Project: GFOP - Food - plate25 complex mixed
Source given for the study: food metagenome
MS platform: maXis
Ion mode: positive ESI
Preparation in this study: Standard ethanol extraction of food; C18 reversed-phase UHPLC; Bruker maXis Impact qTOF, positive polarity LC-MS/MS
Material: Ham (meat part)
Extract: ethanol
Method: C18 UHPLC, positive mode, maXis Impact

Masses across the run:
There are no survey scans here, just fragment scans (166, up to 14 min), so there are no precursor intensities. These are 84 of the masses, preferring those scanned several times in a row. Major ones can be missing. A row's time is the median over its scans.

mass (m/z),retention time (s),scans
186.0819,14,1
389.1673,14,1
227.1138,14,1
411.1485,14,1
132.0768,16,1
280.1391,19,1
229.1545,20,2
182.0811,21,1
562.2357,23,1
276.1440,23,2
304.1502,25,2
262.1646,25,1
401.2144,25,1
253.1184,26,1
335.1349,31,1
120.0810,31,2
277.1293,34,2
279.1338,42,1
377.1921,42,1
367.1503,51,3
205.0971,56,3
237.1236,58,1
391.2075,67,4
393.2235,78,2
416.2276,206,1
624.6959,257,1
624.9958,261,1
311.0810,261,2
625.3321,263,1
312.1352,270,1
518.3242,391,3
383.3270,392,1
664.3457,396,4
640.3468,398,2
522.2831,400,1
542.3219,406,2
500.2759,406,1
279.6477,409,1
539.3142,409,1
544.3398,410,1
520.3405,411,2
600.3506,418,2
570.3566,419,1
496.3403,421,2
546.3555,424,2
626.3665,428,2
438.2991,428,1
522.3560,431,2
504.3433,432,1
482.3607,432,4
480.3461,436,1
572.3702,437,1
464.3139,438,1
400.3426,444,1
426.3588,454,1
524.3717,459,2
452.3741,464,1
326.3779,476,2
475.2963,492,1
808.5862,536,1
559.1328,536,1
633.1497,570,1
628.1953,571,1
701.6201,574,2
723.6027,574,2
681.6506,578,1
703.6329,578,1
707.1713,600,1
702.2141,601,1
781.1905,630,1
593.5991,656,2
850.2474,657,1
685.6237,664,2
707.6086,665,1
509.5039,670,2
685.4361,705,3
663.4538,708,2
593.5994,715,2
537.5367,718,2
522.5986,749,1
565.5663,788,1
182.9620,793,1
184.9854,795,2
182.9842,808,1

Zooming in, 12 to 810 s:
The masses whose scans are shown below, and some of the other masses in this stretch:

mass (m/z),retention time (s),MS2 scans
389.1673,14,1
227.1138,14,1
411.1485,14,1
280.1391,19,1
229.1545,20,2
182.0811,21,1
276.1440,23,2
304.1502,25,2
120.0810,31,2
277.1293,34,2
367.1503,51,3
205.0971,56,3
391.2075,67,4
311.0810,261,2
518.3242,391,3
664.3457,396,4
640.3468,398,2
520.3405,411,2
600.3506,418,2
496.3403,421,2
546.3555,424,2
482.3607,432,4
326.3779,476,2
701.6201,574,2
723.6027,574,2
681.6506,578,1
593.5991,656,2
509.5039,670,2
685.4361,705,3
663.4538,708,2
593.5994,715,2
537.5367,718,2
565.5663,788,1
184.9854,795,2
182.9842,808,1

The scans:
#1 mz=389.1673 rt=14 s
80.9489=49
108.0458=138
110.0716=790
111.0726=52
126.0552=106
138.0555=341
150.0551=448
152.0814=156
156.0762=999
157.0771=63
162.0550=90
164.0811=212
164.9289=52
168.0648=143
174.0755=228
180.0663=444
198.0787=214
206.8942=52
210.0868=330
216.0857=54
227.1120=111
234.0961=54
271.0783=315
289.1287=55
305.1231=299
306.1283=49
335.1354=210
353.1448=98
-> Ion C15H25N4O8+, likely [M+H]+ of C15H24N4O8; structure open. Class: Peptidomimetics.
Chance of each structure for C15H24N4O8 [M+H]+:
O=C(CCNCC(=O)C(O)C(O)C(O)CO)NC(Cc1cnc[nH]1)C(=O)O (in silico): 0.17
O=C(CCNCC1(O)OC(CO)C(O)C1O)NC(Cc1cnc[nH]1)C(=O)O (in silico): 0.03
something else: 0.80
Fragment ions:
110.0716 = C5H8N3+
126.0552 = C6H8NO2+
138.0555 = C7H8NO2+
150.0551 = C8H8NO2+
152.0814 = C7H10N3O+
156.0762 = C6H10N3O2+
162.0550 = C9H8NO2+
164.0811 = C8H10N3O+
174.0755 = C7H12NO4+
180.0663 = C9H10NO3+
198.0787 = C12H10N2O+•
210.0868 = C9H12N3O3+
227.1120 = C8H19O7+
289.1287 = C13H21O7+
305.1231 = C13H21O8+ (C2H4N4 lost)
335.1354 = C15H19N4O5+ (3 H2O lost)
353.1448 = C15H21N4O6+ (2 H2O lost)

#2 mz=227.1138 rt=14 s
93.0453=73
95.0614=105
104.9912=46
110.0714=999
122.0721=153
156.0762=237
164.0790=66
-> Putatively Carnosine (C9H14N4O3, [M+H]+): NCCC(=O)NC(Cc1cnc[nH]1)C(=O)O. Class: Peptidomimetics.
Fragment ions:
93.0453 = C5H5N2+
95.0614 = C5H7N2+
110.0714 = C5H8N3+ histidine immonium
122.0721 = C6H8N3+
156.0762 = C6H10N3O2+ (C3H5NO lost)

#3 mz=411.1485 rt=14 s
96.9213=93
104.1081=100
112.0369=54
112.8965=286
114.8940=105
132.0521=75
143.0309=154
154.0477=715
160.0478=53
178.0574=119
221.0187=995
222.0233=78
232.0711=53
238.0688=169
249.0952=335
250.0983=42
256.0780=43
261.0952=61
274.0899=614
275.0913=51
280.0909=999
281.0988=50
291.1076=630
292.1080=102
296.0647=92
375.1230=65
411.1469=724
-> Elutes with scan 1, and together they fit one molecule, C15H24N4O8, as [M+H]+ there and [M+Na]+ here. So this ion is probably C15H24N4NaO8+.
Fragment ions:
104.1081 = C5H14NO+
112.0369 = C3H7NNaO2+
154.0477 = C5H9NNaO3+
160.0478 = C6H7N3NaO+
221.0187 = C9H5N2O5+
238.0688 = C9H13NNaO5+
256.0780 = C6H14N3O8+
274.0899 = C9H17NNaO7+
280.0909 = C10H15N3NaO5+
281.0988 = C9H17N2O8+
411.1469 = precursor

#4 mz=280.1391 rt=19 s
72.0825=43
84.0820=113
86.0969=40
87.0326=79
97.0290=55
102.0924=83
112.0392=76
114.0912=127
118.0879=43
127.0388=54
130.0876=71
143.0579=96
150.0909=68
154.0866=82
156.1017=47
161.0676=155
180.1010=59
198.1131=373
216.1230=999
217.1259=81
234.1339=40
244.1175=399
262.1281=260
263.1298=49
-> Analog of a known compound (CC(C)(C)C(N)C(=O)OCC(=O)C(O)C(O)C(O)CO); mass difference -14.0157, -CH2. So [M+H]+ of C11H21NO7. The link is tentative.
Fragment ions:
86.0969 = C5H12N+
97.0290 = C5H5O2+
102.0924 = C5H12NO+
114.0912 = C6H12NO+
150.0909 = C9H12NO+
154.0866 = C8H12NO2+
156.1017 = C8H14NO2+
198.1131 = C10H16NO3+
216.1230 = C10H18NO4+ (CH2O2 + H2O lost)
234.1339 = C10H20NO5+ (CH2O2 lost)
244.1175 = C11H18NO5+ (2 H2O lost)
262.1281 = C11H20NO6+ (H2O lost)

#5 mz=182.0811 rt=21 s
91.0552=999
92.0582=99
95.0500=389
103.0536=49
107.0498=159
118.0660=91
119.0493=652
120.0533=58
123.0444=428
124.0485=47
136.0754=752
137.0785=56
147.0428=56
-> Tyrosine, C9H11NO3, [M+H]+, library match (level 2). SMILES C(c1ccc(O)cc1)C(N)C(=O)O Regioisomers cannot be ruled out by MS2. Belongs to Organic acids and derivatives / Carboxylic acids and derivatives.
Fragment ions:
91.0552 = C7H7+ benzyl/tropylium
95.0500 = C6H7O+ (C3H5NO2 lost)
103.0536 = C8H7+ (CH5NO3 lost)
107.0498 = C7H7O+ hydroxybenzyl
118.0660 = C8H8N+ (CH2O2 + H2O lost)
119.0493 = C8H7O+ (CH5NO2 lost)
123.0444 = C7H7O2+ (C2H5NO lost)
136.0754 = C8H10NO+ tyrosine immonium

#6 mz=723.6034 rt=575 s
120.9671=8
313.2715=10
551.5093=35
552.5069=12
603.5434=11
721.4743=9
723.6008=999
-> Ion formula probably C44H80N2NaO4+. This ion alone may not settle the call.

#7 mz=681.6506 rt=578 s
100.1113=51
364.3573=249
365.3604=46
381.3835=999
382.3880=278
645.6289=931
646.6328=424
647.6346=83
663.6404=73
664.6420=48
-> [M+H]+ of C42H84N2O4; a weak lead is CCCCCCC(O)CCCCCCCCCCC(=O)NCCCCCCNC(=O)CCCCCCCCCCC(O)CCCCCC or something close to it. Class: Fatty Acyls.
Fragment ions:
100.1113 = C6H14N+
364.3573 = C24H46NO+
381.3835 = C24H49N2O+
645.6289 = C42H81N2O2+ (2 H2O lost)
663.6404 = C42H83N2O3+ (H2O lost)

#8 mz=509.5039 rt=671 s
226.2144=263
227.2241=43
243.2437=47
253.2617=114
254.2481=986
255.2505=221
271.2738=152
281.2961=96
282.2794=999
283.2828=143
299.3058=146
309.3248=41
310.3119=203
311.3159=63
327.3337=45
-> [M+H]+ of C32H64N2O2; a weak lead is N-[2-(tetradecanoylamino)ethyl]hexadecanamide, CCCCCCCCCCCCCCCC(=O)NCCNC(=O)CCCCCCCCCCCCC or something close to it. Class: Fatty Acyls.
Fragment ions:
243.2437 = C14H31N2O+
254.2481 = C16H32NO+
271.2738 = C16H35N2O+
281.2961 = C18H37N2+
282.2794 = C18H36NO+
299.3058 = C18H39N2O+
310.3119 = C20H40NO+

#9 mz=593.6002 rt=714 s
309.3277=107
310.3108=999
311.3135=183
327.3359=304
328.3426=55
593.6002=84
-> [M+H]+ of C38H76N2O2; a weak lead is CCCCCCCCCCCCCCCCCC(=O)NCCNC(=O)CCCCCCCCCCCCCCCCC or something close to it. Class: Fatty Acyls.
Fragment ions:
309.3277 = C20H41N2+
310.3108 = C20H40NO+
593.6002 = precursor

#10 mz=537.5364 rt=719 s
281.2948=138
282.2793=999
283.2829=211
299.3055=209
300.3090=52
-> [M+H]+ of C34H68N2O2; a weak lead is N-[2-(hexadecanoylamino)ethyl]hexadecanamide, CCCCCCCCCCCCCCCC(=O)NCCNC(=O)CCCCCCCCCCCCCCC or something close to it. Class: Fatty Acyls.
Fragment ions:
281.2948 = C18H37N2+
282.2793 = C18H36NO+
299.3055 = C18H39N2O+

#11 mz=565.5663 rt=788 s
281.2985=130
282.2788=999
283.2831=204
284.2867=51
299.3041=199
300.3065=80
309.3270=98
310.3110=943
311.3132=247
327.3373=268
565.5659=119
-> [M+H]+ of C36H72N2O2; a weak lead is N-[2-(hexadecanoylamino)ethyl]octadecanamide, CCCCCCCCCCCCCCCCCC(=O)NCCNC(=O)CCCCCCCCCCCCCCC or something close to it. Class: Fatty Acyls.
Chance of each structure for C36H72N2O2 [M+H]+:
N-[2-(hexadecanoylamino)ethyl]octadecanamide, CCCCCCCCCCCCCCCCCC(=O)NCCNC(=O)CCCCCCCCCCCCCCC: 0.43
something else: 0.57
Fragment ions:
282.2788 = C18H36NO+
309.3270 = C20H41N2+
310.3110 = C20H40NO+
327.3373 = C20H43N2O+
565.5659 = precursor

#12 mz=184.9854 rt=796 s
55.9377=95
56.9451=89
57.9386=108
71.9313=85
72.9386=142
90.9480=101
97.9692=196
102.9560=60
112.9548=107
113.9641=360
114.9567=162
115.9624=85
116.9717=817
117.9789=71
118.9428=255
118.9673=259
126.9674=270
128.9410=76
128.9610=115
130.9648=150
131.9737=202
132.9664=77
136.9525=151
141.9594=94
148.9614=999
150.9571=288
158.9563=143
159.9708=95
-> Likely inorganic or metal-containing ion.

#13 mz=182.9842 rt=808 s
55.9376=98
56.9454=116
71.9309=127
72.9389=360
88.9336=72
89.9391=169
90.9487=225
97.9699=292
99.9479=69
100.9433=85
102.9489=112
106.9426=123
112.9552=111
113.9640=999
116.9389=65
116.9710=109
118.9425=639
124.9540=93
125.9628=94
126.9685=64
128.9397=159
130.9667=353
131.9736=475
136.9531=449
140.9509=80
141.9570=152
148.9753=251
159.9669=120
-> Likely inorganic or metal-containing ion.

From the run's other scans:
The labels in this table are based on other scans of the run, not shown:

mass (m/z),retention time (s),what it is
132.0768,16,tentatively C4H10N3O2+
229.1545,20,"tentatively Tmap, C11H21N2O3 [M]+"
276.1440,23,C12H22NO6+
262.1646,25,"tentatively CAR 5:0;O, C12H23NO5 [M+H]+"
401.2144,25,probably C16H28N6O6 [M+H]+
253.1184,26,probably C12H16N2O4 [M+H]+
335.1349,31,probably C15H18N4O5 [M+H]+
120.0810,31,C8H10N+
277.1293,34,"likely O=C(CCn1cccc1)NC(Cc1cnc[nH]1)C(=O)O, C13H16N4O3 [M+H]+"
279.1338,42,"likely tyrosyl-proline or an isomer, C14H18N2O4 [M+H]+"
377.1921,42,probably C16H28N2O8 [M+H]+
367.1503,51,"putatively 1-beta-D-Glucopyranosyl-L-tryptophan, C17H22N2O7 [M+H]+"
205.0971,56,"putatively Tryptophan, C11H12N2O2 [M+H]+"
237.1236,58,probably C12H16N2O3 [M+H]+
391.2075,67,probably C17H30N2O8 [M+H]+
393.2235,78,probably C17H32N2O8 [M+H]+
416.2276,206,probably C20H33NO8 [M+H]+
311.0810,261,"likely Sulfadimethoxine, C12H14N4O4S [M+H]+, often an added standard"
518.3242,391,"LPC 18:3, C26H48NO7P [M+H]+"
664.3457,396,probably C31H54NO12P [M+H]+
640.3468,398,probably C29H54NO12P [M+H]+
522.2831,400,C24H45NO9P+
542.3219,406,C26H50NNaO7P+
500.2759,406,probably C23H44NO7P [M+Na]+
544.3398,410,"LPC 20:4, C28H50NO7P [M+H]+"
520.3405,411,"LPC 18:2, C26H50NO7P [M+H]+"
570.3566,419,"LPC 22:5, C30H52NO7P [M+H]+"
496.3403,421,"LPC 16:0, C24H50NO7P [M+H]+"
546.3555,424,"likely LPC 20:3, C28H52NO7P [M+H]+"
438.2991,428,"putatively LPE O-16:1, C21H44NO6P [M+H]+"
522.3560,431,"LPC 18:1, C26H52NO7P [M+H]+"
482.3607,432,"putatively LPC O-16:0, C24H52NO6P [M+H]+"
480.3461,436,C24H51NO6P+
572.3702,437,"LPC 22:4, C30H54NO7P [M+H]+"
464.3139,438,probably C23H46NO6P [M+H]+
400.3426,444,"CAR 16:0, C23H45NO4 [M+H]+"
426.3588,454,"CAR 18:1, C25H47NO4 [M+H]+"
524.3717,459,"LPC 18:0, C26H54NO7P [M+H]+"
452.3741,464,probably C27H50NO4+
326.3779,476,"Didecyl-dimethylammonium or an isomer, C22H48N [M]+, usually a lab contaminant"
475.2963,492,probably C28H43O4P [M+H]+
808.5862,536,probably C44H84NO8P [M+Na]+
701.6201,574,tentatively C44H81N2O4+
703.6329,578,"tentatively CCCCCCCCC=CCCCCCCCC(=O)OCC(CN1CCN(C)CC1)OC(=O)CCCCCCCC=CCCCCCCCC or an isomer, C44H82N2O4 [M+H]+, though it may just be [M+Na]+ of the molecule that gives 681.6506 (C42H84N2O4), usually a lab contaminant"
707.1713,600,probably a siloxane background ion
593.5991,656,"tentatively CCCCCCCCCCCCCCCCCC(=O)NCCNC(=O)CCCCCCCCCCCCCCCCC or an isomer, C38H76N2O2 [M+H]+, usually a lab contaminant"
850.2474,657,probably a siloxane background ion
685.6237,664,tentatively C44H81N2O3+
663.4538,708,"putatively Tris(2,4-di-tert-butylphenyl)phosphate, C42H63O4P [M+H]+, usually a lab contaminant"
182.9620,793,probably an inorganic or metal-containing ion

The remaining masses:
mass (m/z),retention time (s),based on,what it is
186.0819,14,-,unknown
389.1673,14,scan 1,probably C15H24N4O8 [M+H]+
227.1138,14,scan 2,"putatively Carnosine, C9H14N4O3 [M+H]+"
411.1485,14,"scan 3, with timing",probably [M+Na]+ of the molecule that gives 389.1673 (C15H24N4O8)
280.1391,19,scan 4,probably C11H21NO7 [M+H]+
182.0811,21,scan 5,"putatively Tyrosine, C9H11NO3 [M+H]+"
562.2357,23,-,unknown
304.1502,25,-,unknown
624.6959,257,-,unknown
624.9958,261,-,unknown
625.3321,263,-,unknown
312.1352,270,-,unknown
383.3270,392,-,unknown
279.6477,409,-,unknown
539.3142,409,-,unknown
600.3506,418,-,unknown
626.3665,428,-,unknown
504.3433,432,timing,probably [M+Na]+ of the molecule that gives 482.3607 (putatively LPC O-16:0)
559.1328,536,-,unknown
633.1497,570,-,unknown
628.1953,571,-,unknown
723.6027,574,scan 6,tentatively C44H80N2NaO4+
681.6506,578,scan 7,"tentatively CCCCCCC(O)CCCCCCCCCCC(=O)NCCCCCCNC(=O)CCCCCCCCCCC(O)CCCCCC or an isomer, C42H84N2O4 [M+H]+, usually a lab contaminant"
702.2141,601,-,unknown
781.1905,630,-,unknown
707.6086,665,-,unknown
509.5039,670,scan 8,"tentatively N-[2-(tetradecanoylamino)ethyl]hexadecanamide or an isomer, C32H64N2O2 [M+H]+, usually a lab contaminant"
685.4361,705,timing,"probably [M+Na]+ of the molecule that gives 663.4538 (putatively Tris(2,4-di-tert-butylphenyl)phosphate), usually a lab contaminant"
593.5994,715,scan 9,"tentatively CCCCCCCCCCCCCCCCCC(=O)NCCNC(=O)CCCCCCCCCCCCCCCCC or an isomer, C38H76N2O2 [M+H]+, usually a lab contaminant"
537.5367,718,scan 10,"tentatively N-[2-(hexadecanoylamino)ethyl]hexadecanamide or an isomer, C34H68N2O2 [M+H]+, usually a lab contaminant"
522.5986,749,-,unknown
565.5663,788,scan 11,"tentatively N-[2-(hexadecanoylamino)ethyl]octadecanamide or an isomer, C36H72N2O2 [M+H]+, usually a lab contaminant"
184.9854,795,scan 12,probably an inorganic or metal-containing ion
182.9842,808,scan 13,probably an inorganic or metal-containing ion

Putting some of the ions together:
- At 14 s, 2 masses probably come from one molecule, C15H24N4O8: 389.1673 [M+H]+ and 411.1485 [M+Na]+.
- At 432 s, 2 masses probably come from one molecule, putatively LPC O-16:0 (C24H52NO6P): 482.3607 [M+H]+ and 504.3433 [M+Na]+.
- At 708 s, 2 masses probably come from one molecule, putatively Tris(2,4-di-tert-butylphenyl)phosphate (C42H63O4P), usually a lab contaminant: 663.4538 [M+H]+ and 685.4361 [M+Na]+.